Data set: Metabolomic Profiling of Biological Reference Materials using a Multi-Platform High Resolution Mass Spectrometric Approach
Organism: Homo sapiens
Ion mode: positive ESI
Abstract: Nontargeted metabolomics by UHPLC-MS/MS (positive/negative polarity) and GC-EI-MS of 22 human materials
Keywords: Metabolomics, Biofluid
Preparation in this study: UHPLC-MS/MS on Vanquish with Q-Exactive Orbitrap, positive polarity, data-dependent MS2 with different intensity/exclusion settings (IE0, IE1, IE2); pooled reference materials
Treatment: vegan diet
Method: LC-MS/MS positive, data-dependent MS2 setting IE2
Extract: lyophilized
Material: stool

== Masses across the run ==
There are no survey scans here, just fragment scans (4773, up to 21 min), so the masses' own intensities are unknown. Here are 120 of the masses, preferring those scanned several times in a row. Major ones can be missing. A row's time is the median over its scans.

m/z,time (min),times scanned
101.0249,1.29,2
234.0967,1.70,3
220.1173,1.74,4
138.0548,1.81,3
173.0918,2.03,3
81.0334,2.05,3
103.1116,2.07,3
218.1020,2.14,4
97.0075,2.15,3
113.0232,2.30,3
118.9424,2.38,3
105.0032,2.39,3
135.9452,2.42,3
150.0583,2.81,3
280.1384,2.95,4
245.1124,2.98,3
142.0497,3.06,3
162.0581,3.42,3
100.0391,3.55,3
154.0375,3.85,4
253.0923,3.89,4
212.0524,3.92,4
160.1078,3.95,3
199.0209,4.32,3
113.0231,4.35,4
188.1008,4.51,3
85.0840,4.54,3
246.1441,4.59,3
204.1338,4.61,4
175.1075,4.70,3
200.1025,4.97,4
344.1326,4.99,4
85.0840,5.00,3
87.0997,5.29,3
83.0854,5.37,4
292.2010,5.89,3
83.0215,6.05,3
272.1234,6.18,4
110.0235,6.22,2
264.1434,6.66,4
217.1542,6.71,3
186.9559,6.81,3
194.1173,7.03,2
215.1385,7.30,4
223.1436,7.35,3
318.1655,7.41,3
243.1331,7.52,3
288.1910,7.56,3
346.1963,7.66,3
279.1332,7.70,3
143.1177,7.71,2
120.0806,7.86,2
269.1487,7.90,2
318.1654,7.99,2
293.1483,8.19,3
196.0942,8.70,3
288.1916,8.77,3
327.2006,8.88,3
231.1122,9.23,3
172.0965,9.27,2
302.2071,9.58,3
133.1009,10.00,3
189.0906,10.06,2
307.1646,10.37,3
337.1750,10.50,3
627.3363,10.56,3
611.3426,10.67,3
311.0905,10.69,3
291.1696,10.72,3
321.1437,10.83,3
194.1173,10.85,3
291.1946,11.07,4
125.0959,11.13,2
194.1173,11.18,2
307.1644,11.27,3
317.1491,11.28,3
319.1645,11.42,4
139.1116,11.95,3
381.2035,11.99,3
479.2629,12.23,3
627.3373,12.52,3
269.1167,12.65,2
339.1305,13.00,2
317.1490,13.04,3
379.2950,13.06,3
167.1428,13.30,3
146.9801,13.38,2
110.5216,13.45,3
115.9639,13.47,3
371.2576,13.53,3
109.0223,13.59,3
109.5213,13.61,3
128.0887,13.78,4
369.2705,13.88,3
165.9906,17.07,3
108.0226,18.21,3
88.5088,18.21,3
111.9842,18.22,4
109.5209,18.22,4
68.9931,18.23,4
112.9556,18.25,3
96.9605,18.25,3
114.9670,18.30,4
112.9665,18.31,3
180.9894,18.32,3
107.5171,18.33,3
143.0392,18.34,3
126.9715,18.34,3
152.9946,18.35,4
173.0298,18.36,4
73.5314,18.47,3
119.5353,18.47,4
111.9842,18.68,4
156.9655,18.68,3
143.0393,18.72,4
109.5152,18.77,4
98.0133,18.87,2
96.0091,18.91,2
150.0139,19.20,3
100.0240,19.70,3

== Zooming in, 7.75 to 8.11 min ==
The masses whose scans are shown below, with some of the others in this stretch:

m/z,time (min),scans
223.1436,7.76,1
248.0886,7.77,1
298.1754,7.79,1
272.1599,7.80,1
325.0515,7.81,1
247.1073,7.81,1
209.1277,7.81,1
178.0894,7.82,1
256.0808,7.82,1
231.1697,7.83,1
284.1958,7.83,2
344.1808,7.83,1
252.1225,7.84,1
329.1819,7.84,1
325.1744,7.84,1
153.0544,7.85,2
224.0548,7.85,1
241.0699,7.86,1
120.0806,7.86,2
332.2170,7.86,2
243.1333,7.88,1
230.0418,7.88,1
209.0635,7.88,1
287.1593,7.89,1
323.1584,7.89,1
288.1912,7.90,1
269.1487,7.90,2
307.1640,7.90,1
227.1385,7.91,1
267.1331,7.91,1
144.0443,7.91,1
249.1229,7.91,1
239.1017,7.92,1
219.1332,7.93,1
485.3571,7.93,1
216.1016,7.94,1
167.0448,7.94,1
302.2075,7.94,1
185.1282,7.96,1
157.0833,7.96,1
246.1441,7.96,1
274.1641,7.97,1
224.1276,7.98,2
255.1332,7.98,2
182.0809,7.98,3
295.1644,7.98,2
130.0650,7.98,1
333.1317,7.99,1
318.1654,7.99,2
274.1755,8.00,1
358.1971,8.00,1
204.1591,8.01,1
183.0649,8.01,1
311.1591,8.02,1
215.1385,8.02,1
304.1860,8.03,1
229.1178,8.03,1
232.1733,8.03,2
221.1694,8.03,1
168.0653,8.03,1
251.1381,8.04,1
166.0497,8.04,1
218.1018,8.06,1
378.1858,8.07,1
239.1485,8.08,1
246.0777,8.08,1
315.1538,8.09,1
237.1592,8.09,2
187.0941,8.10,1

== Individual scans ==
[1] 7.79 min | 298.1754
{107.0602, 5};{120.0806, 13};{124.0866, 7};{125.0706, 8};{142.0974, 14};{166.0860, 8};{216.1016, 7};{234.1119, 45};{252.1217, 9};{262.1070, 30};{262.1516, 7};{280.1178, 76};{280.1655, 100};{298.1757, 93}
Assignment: Ion formula probably C14H24N3O4+. (p = 0.51).
Peaks:
107.0602: C6H7N2+
120.0806: C8H10N+
124.0866: C6H10N3+
125.0706: C6H9N2O+
142.0974: C6H12N3O+
166.0860: C9H12NO2+
216.1016: C13H14NO2+
234.1119: C13H16NO3+
252.1217: C13H18NO4+ (CH6N2 lost)
280.1655: C14H22N3O3+ (H2O lost)
298.1757: C14H24N3O4+ precursor

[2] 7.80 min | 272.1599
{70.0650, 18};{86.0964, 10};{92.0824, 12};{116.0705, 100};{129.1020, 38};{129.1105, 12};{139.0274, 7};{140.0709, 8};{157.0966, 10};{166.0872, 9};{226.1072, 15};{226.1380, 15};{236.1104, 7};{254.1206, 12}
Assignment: C12H22N3O4+; most likely C12H21N3O4 as [M+H]+. No structure assigned. (p = 0.88). Likely class: Carboxylic acids and derivatives.
Peaks:
70.0650: C4H8N+
86.0964: C5H12N+
116.0705: C5H10NO2+
129.1020: C6H13N2O+
140.0709: C7H10NO2+
157.0966: C7H13N2O2+
226.1072: C11H16NO4+ (CH6N2 lost)
Ranked candidates for C12H21N3O4 [M+H]+:
Val-Gly-Pro, CC(C)C(N)C(=O)NCC(=O)N1CCCC1C(=O)O 11%
Gly-Val-Pro, CC(C)C(NC(=O)CN)C(=O)N1CCCC1C(=O)O 10%
1-[2-(carbamoylamino)hexanoyl]pyrrolidine-2-carboxylic acid, CCCCC(NC(N)=O)C(=O)N1CCCC1C(=O)O 8%
CCC(C)C(NC(N)=O)C(=O)N1CCCC1C(=O)O (in silico) 4%
other 67%

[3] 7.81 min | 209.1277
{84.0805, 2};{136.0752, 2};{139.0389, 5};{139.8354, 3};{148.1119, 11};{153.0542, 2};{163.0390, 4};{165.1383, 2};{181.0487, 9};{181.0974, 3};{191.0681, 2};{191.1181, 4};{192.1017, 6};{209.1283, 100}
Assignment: Ion formula probably C11H17N2O2+. (p = 0.81).
Peaks:
84.0805: C5H10N+
136.0752: C8H10NO+ (C3H7NO lost)
148.1119: C10H14N+ (CH3NO2 lost)
165.1383: C10H17N2+ (CO2 lost)
181.0974: C9H13N2O2+ (C2H4 lost)
191.1181: C11H15N2O+ (H2O lost)
192.1017: C11H14NO2+ (NH3 lost)
209.1283: C11H17N2O2+ precursor

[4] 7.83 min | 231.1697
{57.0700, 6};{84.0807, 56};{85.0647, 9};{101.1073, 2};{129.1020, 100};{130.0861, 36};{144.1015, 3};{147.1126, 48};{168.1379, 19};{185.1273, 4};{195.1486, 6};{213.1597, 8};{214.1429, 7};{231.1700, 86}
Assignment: C11H23N2O3+; most likely C11H22N2O3 as [M+H]+. No structure assigned. (p = 0.99).
Peaks:
57.0700: C4H9+
84.0807: C5H10N+
85.0647: C5H9O+
129.1020: C6H13N2O+
130.0861: C6H12NO2+
147.1126: C6H15N2O2+ (C5H8O lost)
168.1379: C10H18NO+ (CH5NO2 lost)
195.1486: C11H19N2O+ (2 H2O lost)
213.1597: C11H21N2O2+ (H2O lost)
214.1429: C11H20NO3+ (NH3 lost)
231.1700: C11H23N2O3+ precursor
Ranked candidates for C11H22N2O3 [M+H]+:
6-amino-2-(3-methylbutanoylamino)hexanoic acid, CC(C)CC(=O)NC(CCCCN)C(=O)O 12%
Lys-C5:0, CCCCC(=O)NC(CCCCN)C(=O)O (in silico) 12%
2-amino-6-(pentanoylamino)hexanoic acid, CCCCC(=O)NCCCCC(N)C(=O)O (in silico) 3%
other 73%

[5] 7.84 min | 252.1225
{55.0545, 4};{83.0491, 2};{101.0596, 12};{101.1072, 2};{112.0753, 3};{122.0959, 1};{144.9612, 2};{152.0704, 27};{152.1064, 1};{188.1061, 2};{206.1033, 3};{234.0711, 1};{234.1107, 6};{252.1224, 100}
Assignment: Ion formula C13H18NO4+; adduct and structure open. (p = 1.00).
Peaks:
55.0545: C4H7+
83.0491: C5H7O+
101.0596: C5H9O2+
112.0753: C6H10NO+
122.0959: C8H12N+
152.0704: C8H10NO2+
152.1064: C9H14NO+
188.1061: C12H14NO+ (CH2O2 + H2O lost)
252.1224: C13H18NO4+ precursor

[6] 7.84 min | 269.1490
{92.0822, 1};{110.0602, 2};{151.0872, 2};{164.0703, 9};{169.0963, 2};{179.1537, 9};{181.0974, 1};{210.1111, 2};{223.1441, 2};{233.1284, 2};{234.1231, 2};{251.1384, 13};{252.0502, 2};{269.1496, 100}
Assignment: C13H21N2O4+; most likely C13H20N2O4 as [M+H]+. No structure assigned. (p = 0.72).
Peaks:
110.0602: C6H8NO+
151.0872: C8H11N2O+
164.0703: C9H10NO2+
169.0963: C8H13N2O2+
179.1537: C11H19N2+ (C2H2O4 lost)
181.0974: C9H13N2O2+ (C4H8O2 lost)
223.1441: C12H19N2O2+ (CH2O2 lost)
233.1284: C13H17N2O2+ (2 H2O lost)
251.1384: C13H19N2O3+ (H2O lost)
269.1496: C13H21N2O4+ precursor

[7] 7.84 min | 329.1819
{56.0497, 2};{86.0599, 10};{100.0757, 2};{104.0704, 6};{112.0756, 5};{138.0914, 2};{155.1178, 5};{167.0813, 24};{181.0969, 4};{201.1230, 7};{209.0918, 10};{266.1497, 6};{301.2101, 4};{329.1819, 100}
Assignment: Ion formula probably C14H25N4O5+. (p = 0.70).
Peaks:
56.0497: C3H6N+
86.0599: C4H8NO+
100.0757: C5H10NO+
104.0704: C4H10NO2+
112.0756: C6H10NO+
138.0914: C8H12NO+
155.1178: C8H15N2O+
167.0813: C8H11N2O2+
181.0969: C9H13N2O2+
201.1230: C9H17N2O3+
209.0918: C10H13N2O3+
266.1497: C13H20N3O3+ (CH5NO2 lost)
329.1819: C14H25N4O5+ precursor

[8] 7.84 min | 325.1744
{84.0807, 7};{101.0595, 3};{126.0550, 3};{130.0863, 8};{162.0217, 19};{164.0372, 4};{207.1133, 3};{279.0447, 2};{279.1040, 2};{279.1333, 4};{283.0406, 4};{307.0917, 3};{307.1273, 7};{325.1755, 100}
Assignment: Mass differences fit C2H6O to 279.1333. By mass alone: 130.0863 C6H12NO2+, 126.0550 C6H8NO2+, 101.0595 C5H9O2+, 84.0807 C5H10N+. Formula: undetermined. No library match.

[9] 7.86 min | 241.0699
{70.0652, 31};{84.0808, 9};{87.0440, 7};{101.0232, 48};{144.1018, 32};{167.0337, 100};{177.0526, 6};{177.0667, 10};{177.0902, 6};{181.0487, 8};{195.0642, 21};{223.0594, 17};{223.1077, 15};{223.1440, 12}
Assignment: Mass differences fit H2O to 223.0594, CH2O2 to 195.0642. By mass alone: 101.0232 C4H5O3+, 87.0440 C4H7O2+, 70.0652 C4H8N+. Formula: undetermined. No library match.

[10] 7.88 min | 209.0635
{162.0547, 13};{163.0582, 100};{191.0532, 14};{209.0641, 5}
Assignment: Ion formula C10H10NO4+; adduct and structure open. The selected precursor is its M+1 isotope peak.

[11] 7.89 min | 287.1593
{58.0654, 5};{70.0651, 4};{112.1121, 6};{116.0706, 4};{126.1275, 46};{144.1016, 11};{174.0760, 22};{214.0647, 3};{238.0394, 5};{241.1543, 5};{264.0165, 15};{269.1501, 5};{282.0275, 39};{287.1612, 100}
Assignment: Ion formula probably C13H23N2O5+. A better scan would help confirm this. (p = 0.77).
Peaks:
58.0654: C3H8N+
70.0651: C4H8N+
112.1121: C7H14N+
116.0706: C5H10NO2+
126.1275: C8H16N+
144.1016: C7H14NO2+
174.0760: C7H12NO4+
241.1543: C12H21N2O3+ (CH2O2 lost)
269.1501: C13H21N2O4+ (H2O lost)
287.1612: C13H23N2O5+ precursor

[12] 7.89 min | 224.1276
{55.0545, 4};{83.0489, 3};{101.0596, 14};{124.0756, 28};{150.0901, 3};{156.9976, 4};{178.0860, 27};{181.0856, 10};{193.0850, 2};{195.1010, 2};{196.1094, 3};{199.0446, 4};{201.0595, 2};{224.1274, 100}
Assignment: Ion formula C12H18NO3+; adduct and structure open. (p = 1.00).
Peaks:
55.0545: C4H7+
83.0489: C5H7O+
101.0596: C5H9O2+
124.0756: C7H10NO+
150.0901: C9H12NO+ (C3H6O2 lost)
178.0860: C10H12NO2+ (C2H6O lost)
181.0856: C10H13O3+ (C2H5N lost)
193.0850: C11H13O3+ (CH5N lost)
195.1010: C11H15O3+ (CH3N lost)
196.1094: C11H16O3+•
224.1274: C12H18NO3+ precursor

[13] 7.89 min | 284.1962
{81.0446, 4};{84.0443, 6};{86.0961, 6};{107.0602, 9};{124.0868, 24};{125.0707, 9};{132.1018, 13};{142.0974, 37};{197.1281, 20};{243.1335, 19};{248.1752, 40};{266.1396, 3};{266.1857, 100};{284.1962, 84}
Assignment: C14H26N3O3+; most likely C14H25N3O3 as [M+H]+. No structure assigned. (p = 0.87).
Peaks:
84.0443: C4H6NO+
86.0961: C5H12N+
107.0602: C6H7N2+
124.0868: C6H10N3+
125.0707: C6H9N2O+
132.1018: C6H14NO2+
142.0974: C6H12N3O+
197.1281: C10H17N2O2+ (C4H9NO lost)
248.1752: C14H22N3O+ (2 H2O lost)
266.1857: C14H24N3O2+ (H2O lost)
284.1962: C14H26N3O3+ precursor

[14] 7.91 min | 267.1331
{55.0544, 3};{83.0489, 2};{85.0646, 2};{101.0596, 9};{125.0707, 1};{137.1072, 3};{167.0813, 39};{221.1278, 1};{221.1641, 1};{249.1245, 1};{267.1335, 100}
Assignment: Ion formula probably C13H19N2O4+. (p = 0.72).
Peaks:
55.0544: C4H7+
83.0489: C5H7O+
85.0646: C5H9O+
101.0596: C5H9O2+
137.1072: C8H13N2+
167.0813: C8H11N2O2+
267.1335: C13H19N2O4+ precursor

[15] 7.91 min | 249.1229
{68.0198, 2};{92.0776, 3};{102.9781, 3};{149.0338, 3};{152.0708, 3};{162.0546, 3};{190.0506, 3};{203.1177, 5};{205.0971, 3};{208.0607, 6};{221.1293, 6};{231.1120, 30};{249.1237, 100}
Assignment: Ion formula C13H17N2O3+; adduct and structure open. (p = 0.99).
Peaks:
149.0338: C7H5N2O2+
152.0708: C8H10NO2+ (C5H7NO lost)
162.0546: C9H8NO2+ (C4H9NO lost)
190.0506: C10H8NO3+ (C3H9N lost)
203.1177: C12H15N2O+ (CH2O2 lost)
205.0971: C11H13N2O2+ (C2H4O lost)
231.1120: C13H15N2O2+ (H2O lost)
249.1237: C13H17N2O3+ precursor

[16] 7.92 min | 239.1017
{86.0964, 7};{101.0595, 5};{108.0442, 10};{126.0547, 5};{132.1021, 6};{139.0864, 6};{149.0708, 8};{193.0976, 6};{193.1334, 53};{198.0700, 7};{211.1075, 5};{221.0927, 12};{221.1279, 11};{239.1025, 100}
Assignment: Mass differences fit CH2O2 to 193.0976. By mass alone: 139.0864 C7H11N2O+, 132.1021 C6H14NO2+, 126.0547 C6H8NO2+, 108.0442 C6H6NO+, 101.0595 C5H9O2+, 86.0964 C5H12N+. Formula: undetermined. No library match.

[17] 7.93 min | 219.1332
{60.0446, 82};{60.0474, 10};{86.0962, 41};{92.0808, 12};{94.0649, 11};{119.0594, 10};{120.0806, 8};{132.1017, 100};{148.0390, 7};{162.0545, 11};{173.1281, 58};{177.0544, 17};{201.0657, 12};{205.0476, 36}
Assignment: [M+H]+ of C9H18N2O4; a weak lead is Serylleucine, CC(C)CC(NC(=O)C(N)CO)C(=O)O or something close to it. (p = 0.62).
Peaks:
60.0446: C2H6NO+
86.0962: C5H12N+
94.0649: C6H8N+
119.0594: C7H7N2+
120.0806: C8H10N+
132.1017: C6H14NO2+ (C3H5NO2 lost)
173.1281: C8H17N2O2+ (CH2O2 lost)

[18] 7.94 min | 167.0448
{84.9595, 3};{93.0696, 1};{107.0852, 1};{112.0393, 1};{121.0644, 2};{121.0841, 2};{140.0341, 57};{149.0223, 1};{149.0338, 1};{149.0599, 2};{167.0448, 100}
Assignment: C7H7N2O3+; most likely C7H6N2O3 as [M+H]+. No structure assigned. (p = 0.96).
Peaks:
140.0341: C6H6NO3+ (HCN lost)
167.0448: C7H7N2O3+ precursor
Ranked candidates for C7H6N2O3 [M+H]+:
6-carbamoylpyridine-2-carboxylic acid, NC(=O)c1cccc(C(=O)O)n1 12%
2-carbamoylpyridine-4-carboxylic acid, NC(=O)c1cc(C(=O)O)ccn1 8%
other 80%

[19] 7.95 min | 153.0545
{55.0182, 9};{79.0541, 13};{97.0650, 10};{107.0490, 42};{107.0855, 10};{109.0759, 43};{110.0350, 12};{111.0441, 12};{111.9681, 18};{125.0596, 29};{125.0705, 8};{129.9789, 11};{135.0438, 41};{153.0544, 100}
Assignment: Ion formula C8H9O3+; adduct and structure open. (p = 1.00).
Peaks:
55.0182: C3H3O+ (C5H6O2 lost)
79.0541: C6H7+ (C2H2O3 lost)
97.0650: C6H9O+ (C2O2 lost)
107.0490: C7H7O+ (CH2O2 lost)
111.0441: C6H7O2+ (C2H2O lost)
125.0596: C7H9O2+ (CO lost)
135.0438: C8H7O2+ (H2O lost)
153.0544: C8H9O3+ precursor

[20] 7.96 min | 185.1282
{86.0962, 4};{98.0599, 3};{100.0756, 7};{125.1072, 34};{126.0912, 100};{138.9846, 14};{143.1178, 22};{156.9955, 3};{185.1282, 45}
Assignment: Ion formula C9H17N2O2+; adduct and structure open. (p = 1.00).
Peaks:
100.0756: C5H10NO+ (C4H7NO lost)
125.1072: C7H13N2+ (C2H4O2 lost)
126.0912: C7H12NO+ (C2H5NO lost)
143.1178: C7H15N2O+ (C2H2O lost)
185.1282: C9H17N2O2+ precursor

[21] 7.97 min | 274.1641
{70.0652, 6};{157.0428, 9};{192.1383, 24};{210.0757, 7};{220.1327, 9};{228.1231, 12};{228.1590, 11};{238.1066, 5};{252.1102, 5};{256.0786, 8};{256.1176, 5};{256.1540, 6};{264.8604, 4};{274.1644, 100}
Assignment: C13H24NO5+; most likely C13H23NO5 as [M+H]+. No structure assigned. (p = 0.85).
Peaks:
70.0652: C4H8N+
192.1383: C12H18NO+
220.1327: C13H18NO2+ (3 H2O lost)
228.1231: C11H18NO4+ (C2H6O lost)
228.1590: C12H22NO3+ (CH2O2 lost)
256.1540: C13H22NO4+ (H2O lost)
274.1644: C13H24NO5+ precursor

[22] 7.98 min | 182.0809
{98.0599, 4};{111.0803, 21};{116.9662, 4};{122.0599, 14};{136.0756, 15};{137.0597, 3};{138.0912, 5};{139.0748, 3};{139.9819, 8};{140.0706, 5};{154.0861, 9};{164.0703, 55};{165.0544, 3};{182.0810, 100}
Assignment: Ion formula C9H12NO3+; adduct and structure open. (p = 1.00).
Peaks:
98.0599: C5H8NO+ (C4H4O2 lost)
111.0803: C7H11O+ (C2HNO2 lost)
122.0599: C7H8NO+ (C2H4O2 lost)
136.0756: C8H10NO+ (CH2O2 lost)
137.0597: C8H9O2+ (CH3NO lost)
138.0912: C8H12NO+ (CO2 lost)
139.0748: C8H11O2+ (HNCO lost)
140.0706: C7H10NO2+ (C2H2O lost)
154.0861: C8H12NO2+ (CO lost)
164.0703: C9H10NO2+ (H2O lost)
165.0544: C9H9O3+ (NH3 lost)
182.0810: C9H12NO3+ precursor

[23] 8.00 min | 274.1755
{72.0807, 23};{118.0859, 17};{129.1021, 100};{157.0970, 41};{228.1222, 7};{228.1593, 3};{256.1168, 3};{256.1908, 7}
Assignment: C12H24N3O4+; most likely C12H23N3O4 as [M+H]+. No structure assigned. (p = 0.97).
Peaks:
72.0807: C4H10N+
118.0859: C5H12NO2+
129.1021: C6H13N2O+
157.0970: C7H13N2O2+
228.1222: C11H18NO4+ (CH6N2 lost)
Ranked candidates for C12H23N3O4 [M+H]+:
Gly-Val-Val, CC(C)C(NC(=O)C(NC(=O)CN)C(C)C)C(=O)O 45%
Val-Gly-Val, CC(C)C(N)C(=O)NCC(=O)NC(C(=O)O)C(C)C 5%
other 50%

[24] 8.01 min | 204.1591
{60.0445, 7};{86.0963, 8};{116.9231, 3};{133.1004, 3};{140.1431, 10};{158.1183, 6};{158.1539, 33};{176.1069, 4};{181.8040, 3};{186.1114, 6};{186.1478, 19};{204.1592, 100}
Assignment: C10H22NO3+; most likely C10H21NO3 as [M+H]+. No structure assigned. (p = 0.96).
Peaks:
60.0445: C2H6NO+
86.0963: C5H12N+
133.1004: C10H13+
140.1431: C9H18N+ (CH2O2 + H2O lost)
158.1539: C9H20NO+ (CH2O2 lost)
186.1478: C10H20NO2+ (H2O lost)
204.1592: C10H22NO3+ precursor
Ranked candidates for C10H21NO3 [M+H]+:
2-(2-hydroxybutylamino)-4-methylpentanoic acid, CCC(O)CNC(CC(C)C)C(=O)O 21%
2-(3-hydroxybutan-2-ylamino)-4-methylpentanoic acid, CC(C)CC(NC(C)C(C)O)C(=O)O 16%
other 63%

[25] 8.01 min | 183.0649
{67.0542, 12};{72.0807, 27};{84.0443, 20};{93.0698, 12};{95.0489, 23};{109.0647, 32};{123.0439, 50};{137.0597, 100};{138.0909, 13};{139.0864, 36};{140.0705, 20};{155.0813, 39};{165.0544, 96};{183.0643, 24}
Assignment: Ion formula C9H11O4+; adduct and structure open. (p = 1.00).
Peaks:
67.0542: C5H7+
93.0698: C7H9+ (C2H2O4 lost)
95.0489: C6H7O+ (C3H4O3 lost)
109.0647: C7H9O+ (C2H2O3 lost)
123.0439: C7H7O2+ (C2H4O2 lost)
137.0597: C8H9O2+ (CH2O2 lost)
165.0544: C9H9O3+ (H2O lost)
183.0643: C9H11O4+ precursor

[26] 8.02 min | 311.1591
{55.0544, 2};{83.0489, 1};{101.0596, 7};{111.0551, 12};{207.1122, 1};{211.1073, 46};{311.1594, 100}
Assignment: Level 4: C15H22N2O5 | [M+H]+.
Peaks:
55.0544: C4H7+
101.0596: C5H9O2+
111.0551: C5H7N2O+
211.1073: C10H15N2O3+
311.1594: C15H23N2O5+ precursor

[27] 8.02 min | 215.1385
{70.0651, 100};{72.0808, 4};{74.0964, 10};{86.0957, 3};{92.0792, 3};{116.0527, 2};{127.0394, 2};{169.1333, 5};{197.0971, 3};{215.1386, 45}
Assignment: Tentative: H-Pro-Val-OH (C10H18N2O3, [M+H]+), CC(C)C(NC(=O)C1CCCN1)C(=O)O, or a close isomer.
Peaks:
70.0651: C4H8N+
72.0808: C4H10N+
74.0964: C4H12N+
86.0957: C5H12N+
169.1333: C9H17N2O+ (CH2O2 lost)
215.1386: C10H19N2O3+ precursor

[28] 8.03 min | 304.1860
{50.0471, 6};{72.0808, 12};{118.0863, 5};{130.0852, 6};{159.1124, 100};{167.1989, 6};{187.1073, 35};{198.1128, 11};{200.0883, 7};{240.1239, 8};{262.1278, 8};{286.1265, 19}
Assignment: C13H26N3O5+; most likely C13H25N3O5 as [M+H]+. No structure assigned. (p = 0.97).
Peaks:
72.0808: C4H10N+
118.0863: C5H12NO2+
130.0852: C6H12NO2+
159.1124: C7H15N2O2+
187.1073: C8H15N2O3+
198.1128: C10H16NO3+
Ranked candidates for C13H25N3O5 [M+H]+:
Ser-Val-Val, CC(C)C(NC(=O)C(NC(=O)C(N)CO)C(C)C)C(=O)O 48%
Val-Ser-Val, CC(C)C(N)C(=O)NC(CO)C(=O)NC(C(=O)O)C(C)C 3%
other 49%

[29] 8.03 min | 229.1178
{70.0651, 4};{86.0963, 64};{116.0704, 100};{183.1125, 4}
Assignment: C10H17N2O4+; most likely C10H16N2O4 as [M+H]+. No structure assigned. (p = 0.88). Likely class: Carboxylic acids and derivatives.
Peaks:
70.0651: C4H8N+
86.0963: C5H12N+
116.0704: C5H10NO2+
Ranked candidates for C10H16N2O4 [M+H]+:
Pyroglutamylvaline, CC(C)C(NC(=O)C1CCC(=O)N1)C(=O)O 24%
Hydroxyprolyl-Proline, O=C(O)C1CCCN1C(=O)C1CC(O)CN1 3%
CC(C)C(N)C(=O)N1C(=O)CCC1C(=O)O 3%
other 70%

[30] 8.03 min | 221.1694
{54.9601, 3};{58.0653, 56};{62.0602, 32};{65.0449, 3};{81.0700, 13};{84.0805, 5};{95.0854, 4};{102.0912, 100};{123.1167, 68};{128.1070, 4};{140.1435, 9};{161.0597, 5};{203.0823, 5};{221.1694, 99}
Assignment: By mass alone: 102.0912 C5H12NO+, 62.0602 C2H8NO+, 58.0653 C3H8N+. Formula: undetermined. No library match.

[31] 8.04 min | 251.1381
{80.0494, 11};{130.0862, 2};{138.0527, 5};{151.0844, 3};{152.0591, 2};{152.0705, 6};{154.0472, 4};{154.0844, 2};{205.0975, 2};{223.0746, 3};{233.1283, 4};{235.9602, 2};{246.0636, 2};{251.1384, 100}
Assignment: Ion formula probably C13H19N2O3+. (p = 0.69).
Peaks:
80.0494: C5H6N+
130.0862: C6H12NO2+
152.0705: C8H10NO2+ (C5H9NO lost)
205.0975: C11H13N2O2+ (C2H6O lost)
233.1283: C13H17N2O2+ (H2O lost)
251.1384: C13H19N2O3+ precursor

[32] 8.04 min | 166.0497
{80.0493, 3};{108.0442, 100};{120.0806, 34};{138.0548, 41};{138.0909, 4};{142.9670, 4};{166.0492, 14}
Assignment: C8H8NO3+; most likely C8H7NO3 as [M+H]+. No structure assigned. (p = 0.94).
Peaks:
108.0442: C6H6NO+ (C2H2O2 lost)
138.0548: C7H8NO2+ (CO lost)
166.0492: C8H8NO3+ precursor
Ranked candidates for C8H7NO3 [M+H]+:
N-(1,3-benzodioxol-5-yl)formamide, O=CNc1ccc2c(c1)OCO2 9%
3-oxo-1,4-dihydropyrrolo[2,1-c][1,4]oxazine-6-carbaldehyde, O=Cc1ccc2n1CC(=O)OC2 4%
6-amino-1,3-benzodioxole-5-carbaldehyde, Nc1cc2c(cc1C=O)OCO2 4%
other 83%

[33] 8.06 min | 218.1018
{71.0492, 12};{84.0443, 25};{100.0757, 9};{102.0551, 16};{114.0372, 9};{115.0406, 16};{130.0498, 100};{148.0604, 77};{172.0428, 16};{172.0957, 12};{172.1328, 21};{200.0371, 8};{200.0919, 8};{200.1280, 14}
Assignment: C9H16NO5+; most likely C9H15NO5 as [M+H]+. No structure assigned. (p = 0.99).
Peaks:
71.0492: C4H7O+
84.0443: C4H6NO+
100.0757: C5H10NO+
102.0551: C4H8NO2+
115.0406: C8H5N+•
130.0498: C5H8NO3+ (C4H8O2 lost)
148.0604: C5H10NO4+ (C4H6O lost)
172.0957: C8H14NO3+ (CH2O2 lost)
200.0919: C9H14NO4+ (H2O lost)
Ranked candidates for C9H15NO5 [M+H]+:
2-(butanoylamino)pentanedioic acid, CCCC(=O)NC(CCC(=O)O)C(=O)O 19%
other 81%

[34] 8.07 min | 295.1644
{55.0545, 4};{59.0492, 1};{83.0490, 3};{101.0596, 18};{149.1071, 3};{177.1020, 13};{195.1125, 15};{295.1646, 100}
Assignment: Ion formula C15H23N2O4+; adduct and structure open. (p = 0.95).
Peaks:
55.0545: C4H7+
59.0492: C3H7O+
83.0490: C5H7O+
101.0596: C5H9O2+
149.1071: C9H13N2+
177.1020: C10H13N2O+
195.1125: C10H15N2O2+
295.1646: C15H23N2O4+ precursor

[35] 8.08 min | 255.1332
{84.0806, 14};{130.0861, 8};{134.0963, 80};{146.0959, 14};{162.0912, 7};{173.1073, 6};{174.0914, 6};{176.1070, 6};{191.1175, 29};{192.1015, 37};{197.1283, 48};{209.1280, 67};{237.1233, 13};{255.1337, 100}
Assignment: C12H19N2O4+; most likely C12H18N2O4 as [M+H]+. No structure assigned. (p = 0.99).
Peaks:
84.0806: C5H10N+
130.0861: C6H12NO2+
134.0963: C9H12N+
146.0959: C10H12N+
162.0912: C10H12NO+ (C2H7NO3 lost)
173.1073: C11H13N2+
174.0914: C11H12NO+
176.1070: C11H14NO+ (CH5NO3 lost)
191.1175: C11H15N2O+ (CH2O2 + H2O lost)
192.1015: C11H14NO2+ (CH5NO2 lost)
197.1283: C10H17N2O2+ (C2H2O2 lost)
209.1280: C11H17N2O2+ (CH2O2 lost)
237.1233: C12H17N2O3+ (H2O lost)
255.1337: C12H19N2O4+ precursor
Ranked candidates for C12H18N2O4 [M+H]+:
pyrraline, NC(CCCCn1c(C=O)ccc1CO)C(=O)O 9%
NC(CCCCn1cccc1C(=O)CO)C(=O)O (in silico) 5%
other 86%

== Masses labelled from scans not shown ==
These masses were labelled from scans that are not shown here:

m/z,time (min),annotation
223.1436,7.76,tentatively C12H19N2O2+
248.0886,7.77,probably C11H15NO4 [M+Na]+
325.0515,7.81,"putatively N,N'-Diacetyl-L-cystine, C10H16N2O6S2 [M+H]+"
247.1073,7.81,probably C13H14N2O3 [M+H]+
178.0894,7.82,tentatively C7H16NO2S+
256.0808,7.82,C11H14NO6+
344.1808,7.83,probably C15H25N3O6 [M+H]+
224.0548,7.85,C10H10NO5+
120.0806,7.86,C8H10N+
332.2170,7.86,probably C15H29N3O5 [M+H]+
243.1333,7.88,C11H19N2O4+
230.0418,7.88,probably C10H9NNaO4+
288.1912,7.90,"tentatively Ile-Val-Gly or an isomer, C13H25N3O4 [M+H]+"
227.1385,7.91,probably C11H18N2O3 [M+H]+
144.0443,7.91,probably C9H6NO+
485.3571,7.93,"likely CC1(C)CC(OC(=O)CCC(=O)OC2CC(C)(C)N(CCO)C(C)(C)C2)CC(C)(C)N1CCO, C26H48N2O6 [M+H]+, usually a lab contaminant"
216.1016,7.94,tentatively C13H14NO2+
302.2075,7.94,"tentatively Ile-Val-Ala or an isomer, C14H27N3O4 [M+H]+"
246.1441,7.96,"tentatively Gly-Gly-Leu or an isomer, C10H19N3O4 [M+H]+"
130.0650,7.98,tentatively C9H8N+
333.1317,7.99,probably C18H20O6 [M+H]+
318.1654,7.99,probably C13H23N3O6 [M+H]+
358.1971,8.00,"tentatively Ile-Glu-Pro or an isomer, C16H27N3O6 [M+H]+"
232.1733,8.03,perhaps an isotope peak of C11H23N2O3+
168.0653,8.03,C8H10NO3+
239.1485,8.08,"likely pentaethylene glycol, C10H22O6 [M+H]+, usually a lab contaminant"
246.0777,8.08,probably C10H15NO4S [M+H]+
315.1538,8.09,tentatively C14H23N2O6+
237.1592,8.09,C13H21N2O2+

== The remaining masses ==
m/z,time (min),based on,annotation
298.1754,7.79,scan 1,tentatively C14H24N3O4+
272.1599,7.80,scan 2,probably C12H21N3O4 [M+H]+
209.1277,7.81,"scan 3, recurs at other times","tentatively C11H17N2O2+ (perhaps background, or a peak's tail)"
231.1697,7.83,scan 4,probably C11H22N2O3 [M+H]+
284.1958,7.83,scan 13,probably C14H25N3O3 [M+H]+
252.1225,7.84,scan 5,C13H18NO4+
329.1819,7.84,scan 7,tentatively C14H25N4O5+
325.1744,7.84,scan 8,not assigned
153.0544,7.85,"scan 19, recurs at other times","C8H9O3+ (perhaps background, or a peak's tail)"
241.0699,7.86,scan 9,not assigned
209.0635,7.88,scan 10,perhaps an isotope peak of C10H10NO4+
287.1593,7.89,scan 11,tentatively C13H23N2O5+
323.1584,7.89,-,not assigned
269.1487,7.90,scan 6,probably C13H20N2O4 [M+H]+
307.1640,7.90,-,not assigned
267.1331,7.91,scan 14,tentatively C13H19N2O4+
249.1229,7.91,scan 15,C13H17N2O3+
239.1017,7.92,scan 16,not assigned
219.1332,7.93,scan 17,"tentatively Serylleucine or an isomer, C9H18N2O4 [M+H]+"
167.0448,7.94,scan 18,probably C7H6N2O3 [M+H]+
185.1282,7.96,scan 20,C9H17N2O2+
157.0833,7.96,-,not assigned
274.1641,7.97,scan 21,probably C13H23NO5 [M+H]+
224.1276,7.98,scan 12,C12H18NO3+
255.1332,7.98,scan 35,probably C12H18N2O4 [M+H]+
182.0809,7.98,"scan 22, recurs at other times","C9H12NO3+ (perhaps background, or a peak's tail)"
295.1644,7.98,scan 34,C15H23N2O4+
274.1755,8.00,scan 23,probably C12H23N3O4 [M+H]+
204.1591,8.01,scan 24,probably C10H21NO3 [M+H]+
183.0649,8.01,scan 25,C9H11O4+
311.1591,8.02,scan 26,probably C15H22N2O5 [M+H]+
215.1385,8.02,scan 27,"tentatively H-Pro-Val-OH or an isomer, C10H18N2O3 [M+H]+"
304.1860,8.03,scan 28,probably C13H25N3O5 [M+H]+
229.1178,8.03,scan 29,probably C10H16N2O4 [M+H]+
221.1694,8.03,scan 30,not assigned
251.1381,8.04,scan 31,tentatively C13H19N2O3+
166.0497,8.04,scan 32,probably C8H7NO3 [M+H]+
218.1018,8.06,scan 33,probably C9H15NO5 [M+H]+
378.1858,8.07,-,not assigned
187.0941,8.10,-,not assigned